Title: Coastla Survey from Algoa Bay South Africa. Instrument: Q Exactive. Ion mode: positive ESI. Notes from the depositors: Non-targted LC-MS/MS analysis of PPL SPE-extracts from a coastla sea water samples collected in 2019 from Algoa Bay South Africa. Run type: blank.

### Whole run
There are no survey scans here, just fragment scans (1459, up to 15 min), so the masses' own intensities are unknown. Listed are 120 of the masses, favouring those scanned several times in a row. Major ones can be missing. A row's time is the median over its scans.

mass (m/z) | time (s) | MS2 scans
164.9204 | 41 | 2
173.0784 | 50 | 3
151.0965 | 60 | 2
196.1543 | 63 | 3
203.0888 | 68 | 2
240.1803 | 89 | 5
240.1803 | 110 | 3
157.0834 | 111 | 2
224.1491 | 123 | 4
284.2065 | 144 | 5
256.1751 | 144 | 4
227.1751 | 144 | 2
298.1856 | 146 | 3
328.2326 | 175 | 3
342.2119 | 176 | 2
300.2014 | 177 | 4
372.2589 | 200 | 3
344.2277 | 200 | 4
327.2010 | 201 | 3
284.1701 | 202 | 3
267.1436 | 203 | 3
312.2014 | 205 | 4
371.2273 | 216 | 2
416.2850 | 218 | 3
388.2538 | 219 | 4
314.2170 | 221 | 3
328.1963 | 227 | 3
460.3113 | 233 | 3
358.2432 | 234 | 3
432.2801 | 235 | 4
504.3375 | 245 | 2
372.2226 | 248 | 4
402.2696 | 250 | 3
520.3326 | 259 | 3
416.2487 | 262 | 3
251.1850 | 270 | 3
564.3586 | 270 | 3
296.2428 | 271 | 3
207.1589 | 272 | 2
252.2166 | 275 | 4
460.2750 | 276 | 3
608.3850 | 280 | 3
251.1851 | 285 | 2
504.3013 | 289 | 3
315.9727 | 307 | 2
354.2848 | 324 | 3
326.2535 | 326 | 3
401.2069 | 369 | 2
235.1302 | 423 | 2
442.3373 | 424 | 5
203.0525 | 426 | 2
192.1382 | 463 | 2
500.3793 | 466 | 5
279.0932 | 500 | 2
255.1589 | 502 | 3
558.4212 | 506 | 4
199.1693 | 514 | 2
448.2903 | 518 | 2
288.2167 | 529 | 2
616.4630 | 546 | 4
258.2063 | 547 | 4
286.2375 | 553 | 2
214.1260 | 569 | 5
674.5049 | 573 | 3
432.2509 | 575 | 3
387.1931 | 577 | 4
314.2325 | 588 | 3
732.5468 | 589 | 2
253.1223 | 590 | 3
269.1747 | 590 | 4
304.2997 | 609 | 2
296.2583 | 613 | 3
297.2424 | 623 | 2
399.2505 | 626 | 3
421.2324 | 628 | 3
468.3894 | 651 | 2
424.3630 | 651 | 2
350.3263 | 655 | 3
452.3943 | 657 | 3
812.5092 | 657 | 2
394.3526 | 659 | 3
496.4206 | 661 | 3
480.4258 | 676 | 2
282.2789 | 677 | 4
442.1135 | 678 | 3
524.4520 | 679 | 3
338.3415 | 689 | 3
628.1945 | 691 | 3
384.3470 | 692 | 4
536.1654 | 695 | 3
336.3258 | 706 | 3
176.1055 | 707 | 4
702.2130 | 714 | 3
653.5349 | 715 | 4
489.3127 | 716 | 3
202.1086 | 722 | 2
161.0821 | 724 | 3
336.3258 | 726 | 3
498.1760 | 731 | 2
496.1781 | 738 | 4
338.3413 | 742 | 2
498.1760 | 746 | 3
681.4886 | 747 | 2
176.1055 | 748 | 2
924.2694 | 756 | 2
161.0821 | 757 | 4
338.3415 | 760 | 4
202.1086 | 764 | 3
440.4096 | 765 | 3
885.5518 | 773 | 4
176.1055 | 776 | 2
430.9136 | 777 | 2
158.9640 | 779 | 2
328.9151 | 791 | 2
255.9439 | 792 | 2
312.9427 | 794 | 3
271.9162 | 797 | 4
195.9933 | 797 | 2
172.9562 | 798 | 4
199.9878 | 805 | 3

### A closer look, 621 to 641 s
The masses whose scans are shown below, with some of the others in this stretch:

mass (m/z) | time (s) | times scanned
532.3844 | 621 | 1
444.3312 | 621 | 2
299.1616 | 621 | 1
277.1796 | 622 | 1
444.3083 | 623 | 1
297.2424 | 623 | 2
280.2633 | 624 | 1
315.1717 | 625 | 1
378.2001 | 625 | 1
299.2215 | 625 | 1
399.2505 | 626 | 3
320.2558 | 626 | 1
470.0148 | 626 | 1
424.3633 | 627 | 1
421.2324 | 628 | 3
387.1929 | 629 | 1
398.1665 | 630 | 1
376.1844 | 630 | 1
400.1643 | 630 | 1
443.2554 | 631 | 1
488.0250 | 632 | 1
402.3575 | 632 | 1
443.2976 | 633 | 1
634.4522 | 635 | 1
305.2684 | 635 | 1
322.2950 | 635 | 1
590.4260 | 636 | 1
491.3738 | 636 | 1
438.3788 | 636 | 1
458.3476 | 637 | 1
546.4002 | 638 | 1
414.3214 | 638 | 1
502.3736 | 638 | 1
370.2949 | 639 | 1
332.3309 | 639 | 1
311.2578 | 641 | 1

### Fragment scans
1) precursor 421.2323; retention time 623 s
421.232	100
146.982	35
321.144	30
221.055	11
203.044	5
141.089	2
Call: C18H39NaO7P+; most likely C18H39O7P as [M+Na]+. No structure assigned. Class: Organic phosphoric acids and derivatives.
Ranked candidates for C18H39O7P [M+Na]+:
- Tri(butoxyethyl)phosphate, CCCCOCCOP(=O)(OCCOCCCC)OCCOCCCC, p=17%
- something else, p=83%
Annotated peaks:
- 421.232 = precursor
- 221.055 = C6H15NaO5P+
- 203.044 = C6H13NaO4P+
- 146.982 = C2H5NaO4P+
- 141.089 = C6H14NaO2+

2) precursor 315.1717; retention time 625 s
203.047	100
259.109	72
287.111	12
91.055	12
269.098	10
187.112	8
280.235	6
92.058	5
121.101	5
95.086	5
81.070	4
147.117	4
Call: C16H28O4P+; most likely C16H27O4P as [M+H]+. No structure assigned.
Annotated peaks:
- 259.109 = C12H20O4P+ (C4H8 lost)
- 203.047 = C8H12O4P+ (C8H16 lost)
- 187.112 = C13H15O+
- 147.117 = C11H15+ (C5H13O4P lost)
- 121.101 = C9H13+ (C7H15O4P lost)
- 95.086 = C7H11+
- 91.055 = C7H7+
- 81.070 = C6H9+

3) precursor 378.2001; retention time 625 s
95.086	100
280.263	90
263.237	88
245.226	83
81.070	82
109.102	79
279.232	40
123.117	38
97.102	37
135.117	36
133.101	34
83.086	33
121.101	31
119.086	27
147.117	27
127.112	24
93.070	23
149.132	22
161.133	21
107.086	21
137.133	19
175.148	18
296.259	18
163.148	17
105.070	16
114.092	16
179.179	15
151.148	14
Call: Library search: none. No formula scored well. Low-mass fragments fit 161.133 C12H17+, 151.148 C11H19+, 149.132 C11H17+, 147.117 C11H15+, 137.133 C10H17+, 135.117 C10H15+, 133.101 C10H13+, 127.112 C8H15O+, 123.117 C9H15+, 121.101 C9H13+, 119.086 C9H11+, 114.092 C6H12NO+, 109.102 C8H13+, 107.086 C8H11+, 105.070 C8H9+, 97.102 C7H13+, 95.086 C7H11+, 93.070 C7H9+, 83.086 C6H11+, 81.070 C6H9+.

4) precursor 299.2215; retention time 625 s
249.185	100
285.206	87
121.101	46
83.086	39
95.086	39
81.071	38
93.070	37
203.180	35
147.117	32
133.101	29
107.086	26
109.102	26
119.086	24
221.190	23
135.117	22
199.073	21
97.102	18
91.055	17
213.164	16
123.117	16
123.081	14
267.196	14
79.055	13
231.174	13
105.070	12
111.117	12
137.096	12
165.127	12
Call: A weak lead: FA 16:2;O2 methyl ester, C17H30O4, [M+H]+.
Annotated peaks:
- 285.206 = C16H29O4+ (CH2 lost)
- 267.196 = C16H27O3+ (CH4O lost)
- 249.185 = C16H25O2+
- 221.190 = C15H25O+ (C2H6O3 lost)
- 213.164 = C16H21+
- 203.180 = C15H23+
- 165.127 = C11H17O+ (C6H14O3 lost)
- 147.117 = C11H15+
- 137.096 = C9H13O+ (C8H18O3 lost)
- 135.117 = C10H15+ (C7H16O4 lost)
- 133.101 = C10H13+
- 123.117 = C9H15+ (C8H16O4 lost)
- 123.081 = C8H11O+ (C9H20O3 lost)
- 121.101 = C9H13+ (C8H18O4 lost)
- 119.086 = C9H11+
- 111.117 = C8H15+ (C9H16O4 lost)
- 109.102 = C8H13+ (C9H18O4 lost)
- 107.086 = C8H11+ (C9H20O4 lost)
- 105.070 = C8H9+
- 97.102 = C7H13+
- 95.086 = C7H11+
- 93.070 = C7H9+
- 91.055 = C7H7+
- 83.086 = C6H11+
- 81.071 = C6H9+
- 79.055 = C6H7+

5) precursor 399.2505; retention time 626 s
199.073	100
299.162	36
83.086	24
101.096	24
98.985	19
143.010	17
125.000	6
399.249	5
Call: Comes out with scan 1, and the two masses fit one molecule, C18H39O7P, as [M+Na]+ there and [M+H]+ here. Tri(butoxyethyl)phosphate, C18H39O7P, [M+H]+, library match (level 2). SMILES CCCCOCCOP(=O)(OCCOCCCC)OCCOCCCC. Compound class: Organic acids and derivatives / Organic phosphoric acids and derivatives.
Annotated peaks:
- 399.249 = precursor
- 299.162 = C12H28O6P+ (piece *OP(=O)(OCCOCCCC)OCCOCCCC)
- 199.073 = C6H16O5P+
- 143.010 = C2H8O5P+
- 125.000 = C2H6O4P+
- 101.096 = C6H13O+ (piece *CCOCCCC)
- 98.985 = H4O4P+
- 83.086 = C6H11+

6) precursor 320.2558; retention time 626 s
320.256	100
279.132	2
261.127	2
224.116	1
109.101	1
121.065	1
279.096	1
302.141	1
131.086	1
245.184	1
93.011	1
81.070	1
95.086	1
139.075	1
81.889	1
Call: Composition C18H35NNaO2+; not identified further. Another ion of the same compound would help confirm this.

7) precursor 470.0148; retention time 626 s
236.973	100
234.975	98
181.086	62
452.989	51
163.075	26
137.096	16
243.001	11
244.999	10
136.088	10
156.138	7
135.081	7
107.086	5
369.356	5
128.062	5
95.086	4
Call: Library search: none. No formula scored well. Neutral losses: NH3 to 452.989. Low-mass fragments fit 156.138 C9H18NO+, 137.096 C9H13O+, 135.081 C9H11O+, 107.086 C8H11+.

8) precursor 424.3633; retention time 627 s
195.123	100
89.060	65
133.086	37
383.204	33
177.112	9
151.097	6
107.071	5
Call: C22H50NO6+; most likely C22H46O6 as [M+NH4]+. No structure assigned.
Annotated peaks:
- 195.123 = C8H19O5+
- 151.097 = C6H15O4+
- 107.071 = C4H11O3+

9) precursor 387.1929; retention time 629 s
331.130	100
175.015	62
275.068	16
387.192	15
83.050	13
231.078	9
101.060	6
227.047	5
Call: Best ion formula, uncertain: C21H27N2O5+.
Annotated peaks:
- 387.192 = precursor
- 331.130 = C17H19N2O5+ (C4H8 lost)
- 275.068 = C13H11N2O5+ (C8H16 lost)
- 101.060 = C5H9O2+
- 83.050 = C5H7O+

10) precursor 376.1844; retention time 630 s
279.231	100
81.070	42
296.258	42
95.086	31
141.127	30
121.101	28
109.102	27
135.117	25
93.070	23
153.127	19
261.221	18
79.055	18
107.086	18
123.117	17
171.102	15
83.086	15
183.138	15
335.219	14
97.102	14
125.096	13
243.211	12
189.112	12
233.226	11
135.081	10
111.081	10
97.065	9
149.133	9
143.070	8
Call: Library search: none. No formula scored well. Low-mass fragments fit 171.102 C9H15O3+, 153.127 C10H17O+, 149.133 C11H17+, 143.070 C7H11O3+, 141.127 C9H17O+, 135.117 C10H15+, 135.081 C9H11O+, 125.096 C8H13O+, 123.117 C9H15+, 121.101 C9H13+, 111.081 C7H11O+, 109.102 C8H13+, 107.086 C8H11+, 97.102 C7H13+, 97.065 C6H9O+, 95.086 C7H11+, 93.070 C7H9+, 83.086 C6H11+, 81.070 C6H9+, 79.055 C6H7+.

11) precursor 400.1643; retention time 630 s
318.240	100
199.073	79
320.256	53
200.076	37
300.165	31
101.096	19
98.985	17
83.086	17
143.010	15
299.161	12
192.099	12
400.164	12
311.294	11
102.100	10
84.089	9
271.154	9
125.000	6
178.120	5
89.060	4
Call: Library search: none. No formula scored well. Low-mass fragments fit 101.096 C6H13O+, 83.086 C6H11+.

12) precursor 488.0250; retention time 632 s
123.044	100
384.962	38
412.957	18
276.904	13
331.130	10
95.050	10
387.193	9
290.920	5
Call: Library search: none. No formula scored well. Low-mass fragments fit 123.044 C7H7O2+, 95.050 C6H7O+.

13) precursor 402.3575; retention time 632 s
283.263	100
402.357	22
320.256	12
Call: [M]+ of C23H48NO4; a weak lead is 2-hexadecanoyloxyethyl-bis(2-hydroxyethyl)-methylazanium, CCCCCCCCCCCCCCCC(=O)OCC[N+](C)(CCO)CCO or something close to it.
Annotated peaks:
- 402.357 = precursor
- 283.263 = C18H35O2+ (C5H13NO2 lost)

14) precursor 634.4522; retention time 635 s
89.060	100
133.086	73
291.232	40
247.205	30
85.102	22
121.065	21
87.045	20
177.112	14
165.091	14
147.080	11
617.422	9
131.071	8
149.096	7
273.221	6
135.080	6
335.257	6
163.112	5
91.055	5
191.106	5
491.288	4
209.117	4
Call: Putatively Nonoxynol-9 (C33H60O10, [M+NH4]+): CCCCCCCCCc1ccc(OCCOCCOCCOCCOCCOCCOCCOCCOCCO)cc1. Compound class: Phenol ethers.
Annotated peaks:
- 291.232 = C19H31O2+ (piece *CCOCCOc1ccc(CCCCCCCCC)cc1)
- 247.205 = C17H27O+ (piece *CCOc1ccc(CCCCCCCCC)cc1)
- 209.117 = C12H17O3+
- 191.106 = C12H15O2+
- 177.112 = C8H17O4+ (piece *CCOCCOCCOCCO)
- 165.091 = C10H13O2+
- 163.112 = C11H15O+
- 149.096 = C10H13O+
- 147.080 = C10H11O+
- 135.080 = C9H11O+
- 133.086 = C6H13O3+ (piece *CCOCCOCCO)
- 131.071 = C6H11O3+
- 121.065 = C8H9O+
- 91.055 = C7H7+ benzyl/tropylium
- 89.060 = C4H9O2+ (piece *CCOCCO)
- 87.045 = C4H7O2+
- 85.102 = C6H13+ (piece *CCCCCC)

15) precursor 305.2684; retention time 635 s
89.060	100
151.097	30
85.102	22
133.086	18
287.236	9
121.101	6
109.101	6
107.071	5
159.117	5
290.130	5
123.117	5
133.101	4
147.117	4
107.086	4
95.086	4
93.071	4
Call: [M+H]+ of C17H36O4; a weak lead is 2-[2-(2-undecoxyethoxy)ethoxy]ethanol, CCCCCCCCCCCOCCOCCOCCO or something close to it. Class: Organooxygen compounds.
Annotated peaks:
- 151.097 = C6H15O4+ (C11H22 lost)
- 147.117 = C11H15+
- 133.101 = C10H13+
- 123.117 = C9H15+
- 121.101 = C9H13+
- 109.101 = C8H13+
- 107.086 = C8H11+
- 107.071 = C4H11O3+ (C13H26O lost)
- 95.086 = C7H11+
- 93.071 = C7H9+
- 85.102 = C6H13+

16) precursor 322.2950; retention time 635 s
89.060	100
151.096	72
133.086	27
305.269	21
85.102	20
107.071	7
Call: Comes out with scan 15, and the two masses fit one molecule, C17H36O4, as [M+H]+ there and [M+NH4]+ here. [M+NH4]+ of C17H36O4; a weak lead is 2-[2-(2-undecoxyethoxy)ethoxy]ethanol, CCCCCCCCCCCOCCOCCOCCO or something close to it. Class: Organooxygen compounds.
Annotated peaks:
- 305.269 = C17H37O4+ (NH3 lost)
- 151.096 = C6H15O4+ (C11H25N lost)
- 107.071 = C4H11O3+
- 85.102 = C6H13+

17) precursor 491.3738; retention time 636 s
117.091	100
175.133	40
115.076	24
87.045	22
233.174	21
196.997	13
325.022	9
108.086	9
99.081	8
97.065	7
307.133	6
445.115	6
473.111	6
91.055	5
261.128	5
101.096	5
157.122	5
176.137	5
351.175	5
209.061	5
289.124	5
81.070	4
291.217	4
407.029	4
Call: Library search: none. Formula candidates: C30H51O5+, score 0.38. Low-mass fragments fit 117.091 C6H13O2+, 115.076 C6H11O2+, 101.096 C6H13O+, 99.081 C6H11O+, 97.065 C6H9O+, 91.055 C7H7+, 87.045 C4H7O2+.

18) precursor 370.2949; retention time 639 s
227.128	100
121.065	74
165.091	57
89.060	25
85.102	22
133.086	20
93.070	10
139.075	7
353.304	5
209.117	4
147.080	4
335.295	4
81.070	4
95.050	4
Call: C21H40NO4+; most likely C21H36O4 as [M+NH4]+. No structure assigned. Class: Phenol ethers.
Ranked candidates for C21H36O4 [M+NH4]+:
- CCCCCCC(C)(C)c1ccc(OCCOCCOCCO)cc1, p=29%
- something else, p=71%
Annotated peaks:
- 227.128 = C12H19O4+ (C9H21N lost)
- 165.091 = C10H13O2+
- 147.080 = C10H11O+
- 139.075 = C8H11O2+
- 121.065 = C8H9O+
- 95.050 = C6H7O+
- 93.070 = C7H9+
- 85.102 = C6H13+
- 81.070 = C6H9+

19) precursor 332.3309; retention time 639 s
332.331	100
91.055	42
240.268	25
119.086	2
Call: Benzyl-dimethyl-tetradecylammonium, CCCCCCCCCCCCCC[N+](C)(C)Cc1ccccc1 or a close isomer (C23H42N, [M]+). Class: Benzene and substituted derivatives.
Annotated peaks:
- 332.331 = precursor
- 240.268 = C16H34N+ (C7H8 lost)
- 119.086 = C9H11+
- 91.055 = C7H7+

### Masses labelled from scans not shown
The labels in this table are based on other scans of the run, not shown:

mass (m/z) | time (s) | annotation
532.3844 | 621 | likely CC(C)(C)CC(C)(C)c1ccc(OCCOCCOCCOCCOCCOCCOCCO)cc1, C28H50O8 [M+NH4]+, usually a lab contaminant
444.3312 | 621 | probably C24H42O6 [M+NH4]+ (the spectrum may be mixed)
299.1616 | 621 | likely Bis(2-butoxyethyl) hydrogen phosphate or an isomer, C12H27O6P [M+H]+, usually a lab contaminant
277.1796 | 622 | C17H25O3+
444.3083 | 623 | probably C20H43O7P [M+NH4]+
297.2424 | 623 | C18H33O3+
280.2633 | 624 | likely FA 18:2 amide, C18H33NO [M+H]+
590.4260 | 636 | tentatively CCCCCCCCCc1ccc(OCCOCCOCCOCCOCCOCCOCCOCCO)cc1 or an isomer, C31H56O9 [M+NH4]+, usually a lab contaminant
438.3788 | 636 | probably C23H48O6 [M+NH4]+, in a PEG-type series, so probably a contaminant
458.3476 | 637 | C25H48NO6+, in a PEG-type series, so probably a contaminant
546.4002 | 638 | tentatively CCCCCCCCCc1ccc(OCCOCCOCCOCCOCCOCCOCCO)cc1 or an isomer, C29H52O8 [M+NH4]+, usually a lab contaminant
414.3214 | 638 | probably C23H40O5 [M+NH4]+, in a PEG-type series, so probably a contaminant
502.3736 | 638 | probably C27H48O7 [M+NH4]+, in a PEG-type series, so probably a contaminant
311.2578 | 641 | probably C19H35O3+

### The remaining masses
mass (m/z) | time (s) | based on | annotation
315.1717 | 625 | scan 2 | probably C16H27O4P [M+H]+
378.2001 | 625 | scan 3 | unassigned
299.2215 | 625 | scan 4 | tentatively FA 16:2;O2 methyl ester, C17H30O4 [M+H]+
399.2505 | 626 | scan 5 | putatively Tri(butoxyethyl)phosphate, C18H39O7P [M+H]+, usually a lab contaminant
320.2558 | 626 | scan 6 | probably C18H35NNaO2+
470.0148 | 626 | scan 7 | unassigned
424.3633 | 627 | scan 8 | probably C22H46O6 [M+NH4]+, in a PEG-type series, so probably a contaminant
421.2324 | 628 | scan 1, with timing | probably [M+Na]+ of the molecule that gives 399.2505 (putatively Tri(butoxyethyl)phosphate), usually a lab contaminant
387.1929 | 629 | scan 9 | tentatively C21H27N2O5+
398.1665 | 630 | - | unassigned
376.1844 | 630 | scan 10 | unassigned
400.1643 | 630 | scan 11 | unassigned
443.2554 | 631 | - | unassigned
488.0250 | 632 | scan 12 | unassigned
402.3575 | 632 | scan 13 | tentatively 2-hexadecanoyloxyethyl-bis(2-hydroxyethyl)-methylazanium or an isomer, C23H48NO4 [M]+, usually a lab contaminant
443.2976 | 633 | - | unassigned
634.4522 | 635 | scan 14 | putatively Nonoxynol-9, C33H60O10 [M+NH4]+, usually a lab contaminant
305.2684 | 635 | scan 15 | tentatively 2-[2-(2-undecoxyethoxy)ethoxy]ethanol or an isomer, C17H36O4 [M+H]+, usually a lab contaminant
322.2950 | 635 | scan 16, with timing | probably [M+NH4]+ of the molecule that gives 305.2684 (tentatively 2-[2-(2-undecoxyethoxy)ethoxy]ethanol or an isomer), usually a lab contaminant
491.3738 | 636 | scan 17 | unassigned
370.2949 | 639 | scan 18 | probably C21H36O4 [M+NH4]+, in a PEG-type series, so probably a contaminant
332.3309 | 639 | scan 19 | Benzyl-dimethyl-tetradecylammonium or an isomer, C23H42N [M]+, usually a lab contaminant

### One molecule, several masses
- At 626 s, 2 masses probably come from one molecule, putatively Tri(butoxyethyl)phosphate (C18H39O7P), usually a lab contaminant: 399.2505 [M+H]+ and 421.2324 [M+Na]+.
- At 635 s, 2 masses probably come from one molecule, tentatively 2-[2-(2-undecoxyethoxy)ethoxy]ethanol or an isomer (C17H36O4), usually a lab contaminant: 305.2684 [M+H]+ and 322.2950 [M+NH4]+.